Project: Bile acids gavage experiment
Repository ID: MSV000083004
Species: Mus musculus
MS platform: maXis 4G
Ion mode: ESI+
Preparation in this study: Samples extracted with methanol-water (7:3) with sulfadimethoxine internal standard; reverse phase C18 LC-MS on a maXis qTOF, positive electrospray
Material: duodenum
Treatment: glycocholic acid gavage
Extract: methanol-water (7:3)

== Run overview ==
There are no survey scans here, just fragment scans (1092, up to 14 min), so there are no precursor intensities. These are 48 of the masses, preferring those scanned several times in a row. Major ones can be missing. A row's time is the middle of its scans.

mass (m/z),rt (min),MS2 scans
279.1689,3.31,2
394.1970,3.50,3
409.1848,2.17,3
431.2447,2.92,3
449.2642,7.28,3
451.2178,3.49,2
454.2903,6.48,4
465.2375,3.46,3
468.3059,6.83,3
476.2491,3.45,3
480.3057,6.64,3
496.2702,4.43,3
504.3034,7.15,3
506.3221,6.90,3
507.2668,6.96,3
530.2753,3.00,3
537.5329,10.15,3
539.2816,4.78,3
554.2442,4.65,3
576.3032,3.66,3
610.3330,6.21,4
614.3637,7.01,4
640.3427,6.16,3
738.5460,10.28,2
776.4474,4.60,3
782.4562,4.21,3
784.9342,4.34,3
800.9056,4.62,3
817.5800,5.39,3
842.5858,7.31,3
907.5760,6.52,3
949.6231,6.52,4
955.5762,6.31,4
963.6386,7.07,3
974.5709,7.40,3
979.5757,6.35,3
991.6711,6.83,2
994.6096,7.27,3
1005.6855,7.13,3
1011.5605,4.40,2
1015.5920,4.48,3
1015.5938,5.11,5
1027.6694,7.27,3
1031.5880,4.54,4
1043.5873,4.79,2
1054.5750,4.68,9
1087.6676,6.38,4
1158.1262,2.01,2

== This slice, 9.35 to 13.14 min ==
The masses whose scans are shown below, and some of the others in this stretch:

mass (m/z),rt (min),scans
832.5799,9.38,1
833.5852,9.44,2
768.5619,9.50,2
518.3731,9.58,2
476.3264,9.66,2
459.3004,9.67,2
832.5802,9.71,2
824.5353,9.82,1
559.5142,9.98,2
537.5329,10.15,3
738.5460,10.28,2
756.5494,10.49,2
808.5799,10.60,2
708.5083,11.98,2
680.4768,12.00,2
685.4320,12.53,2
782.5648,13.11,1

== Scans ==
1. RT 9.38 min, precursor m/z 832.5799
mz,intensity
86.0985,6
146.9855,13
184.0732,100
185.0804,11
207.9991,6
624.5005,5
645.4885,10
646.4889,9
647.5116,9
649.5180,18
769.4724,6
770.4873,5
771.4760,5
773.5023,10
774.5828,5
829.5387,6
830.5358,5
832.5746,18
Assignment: Ion C48H83NO8P+, likely [M+H]+ of C48H82NO8P; structure open. Likely class: Glycerophospholipids.
Assigned peaks: m/z 184.0732 C5H15NO4P+; m/z 185.0804 C9H13O4+; m/z 624.5005 C40H66NO4+; m/z 645.4885 C39H68NO4P+•; m/z 774.5828 C46H81NO6P+ (C2H2O2 lost)

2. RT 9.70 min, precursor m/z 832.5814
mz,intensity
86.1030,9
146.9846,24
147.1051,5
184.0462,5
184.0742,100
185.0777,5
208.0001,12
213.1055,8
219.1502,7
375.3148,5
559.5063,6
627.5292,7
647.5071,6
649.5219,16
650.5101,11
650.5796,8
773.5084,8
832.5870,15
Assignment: Ion C48H83NO8P+, likely [M+H]+ of C48H82NO8P; structure open. Likely class: Glycerophospholipids.
Assigned peaks: m/z 146.9846 C4H4O4P+; m/z 184.0742 C5H15NO4P+; m/z 208.0001 C5H7NO6P+; m/z 559.5063 C37H67O3+; m/z 650.5101 C35H73NO7P+ (C13H10O lost); m/z 773.5084 C45H74O8P+ (C3H9N lost); m/z 832.5870 C48H83NO8P+ precursor

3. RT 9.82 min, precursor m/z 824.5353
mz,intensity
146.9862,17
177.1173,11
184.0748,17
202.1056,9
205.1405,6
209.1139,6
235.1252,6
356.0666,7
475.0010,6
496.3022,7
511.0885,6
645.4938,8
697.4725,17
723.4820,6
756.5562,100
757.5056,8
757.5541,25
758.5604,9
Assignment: Best ion formula, uncertain: C45H79NO10P+. This scan alone may not settle the call.
Assigned peaks: m/z 184.0748 C12H10NO+; m/z 356.0666 C18H15NO5P+; m/z 496.3022 C23H47NO8P+

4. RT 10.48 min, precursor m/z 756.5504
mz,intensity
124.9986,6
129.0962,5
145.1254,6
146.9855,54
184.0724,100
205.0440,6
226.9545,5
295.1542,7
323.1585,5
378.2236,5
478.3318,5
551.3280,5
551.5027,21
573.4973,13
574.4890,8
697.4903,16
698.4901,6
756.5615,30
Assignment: Ion C42H79NO8P+, likely [M+H]+ of C42H78NO8P; structure open. Likely class: Glycerophospholipids.
Assigned peaks: m/z 184.0724 C5H15NO4P+; m/z 295.1542 C16H23O5+; m/z 551.5027 C35H67O4+; m/z 756.5615 C42H79NO8P+ precursor

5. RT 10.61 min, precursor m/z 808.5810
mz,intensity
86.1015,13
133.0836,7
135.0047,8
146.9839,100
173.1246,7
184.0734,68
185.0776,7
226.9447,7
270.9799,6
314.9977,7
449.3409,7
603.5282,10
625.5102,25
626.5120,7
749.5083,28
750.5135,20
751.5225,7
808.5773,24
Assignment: Likely the lipid PC 38:5 (C46H82NO8P, [M+H]+).
Assigned peaks: m/z 146.9839 C4H4O4P+; m/z 184.0734 C5H15NO4P+; m/z 749.5083 C43H74O8P+ (C3H9N lost); m/z 808.5773 C46H83NO8P+ precursor

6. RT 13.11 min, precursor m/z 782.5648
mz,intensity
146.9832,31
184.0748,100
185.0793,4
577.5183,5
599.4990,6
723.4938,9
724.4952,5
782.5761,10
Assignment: Composition C42H82NNaO8P+; not identified further. Likely class: Glycerophospholipids.
Assigned peaks: m/z 146.9832 C4H4O4P+; m/z 184.0748 C12H10NO+; m/z 599.4990 C37H68NaO4+ (C5H14NO4P lost); m/z 723.4938 C39H73NaO8P+ (C3H9N lost); m/z 782.5761 C42H82NNaO8P+ precursor

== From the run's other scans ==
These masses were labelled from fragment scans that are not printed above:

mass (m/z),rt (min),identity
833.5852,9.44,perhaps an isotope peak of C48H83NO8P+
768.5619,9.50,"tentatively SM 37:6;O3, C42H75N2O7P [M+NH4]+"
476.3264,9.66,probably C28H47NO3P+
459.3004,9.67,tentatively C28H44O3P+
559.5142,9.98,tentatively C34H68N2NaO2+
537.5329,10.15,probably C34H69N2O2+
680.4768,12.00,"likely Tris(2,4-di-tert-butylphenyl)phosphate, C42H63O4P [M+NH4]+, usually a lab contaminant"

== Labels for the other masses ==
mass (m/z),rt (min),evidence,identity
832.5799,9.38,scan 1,probably C48H82NO8P [M+H]+
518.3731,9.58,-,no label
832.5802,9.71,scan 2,probably C48H82NO8P [M+H]+
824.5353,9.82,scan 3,tentatively C45H79NO10P+
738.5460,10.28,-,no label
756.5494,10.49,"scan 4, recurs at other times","probably C42H78NO8P [M+H]+ (perhaps background, or a peak's tail)"
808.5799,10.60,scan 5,"likely PC 38:5, C46H82NO8P [M+H]+"
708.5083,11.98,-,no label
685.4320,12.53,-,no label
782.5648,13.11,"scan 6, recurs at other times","C42H82NNaO8P+ (perhaps background, or a peak's tail)"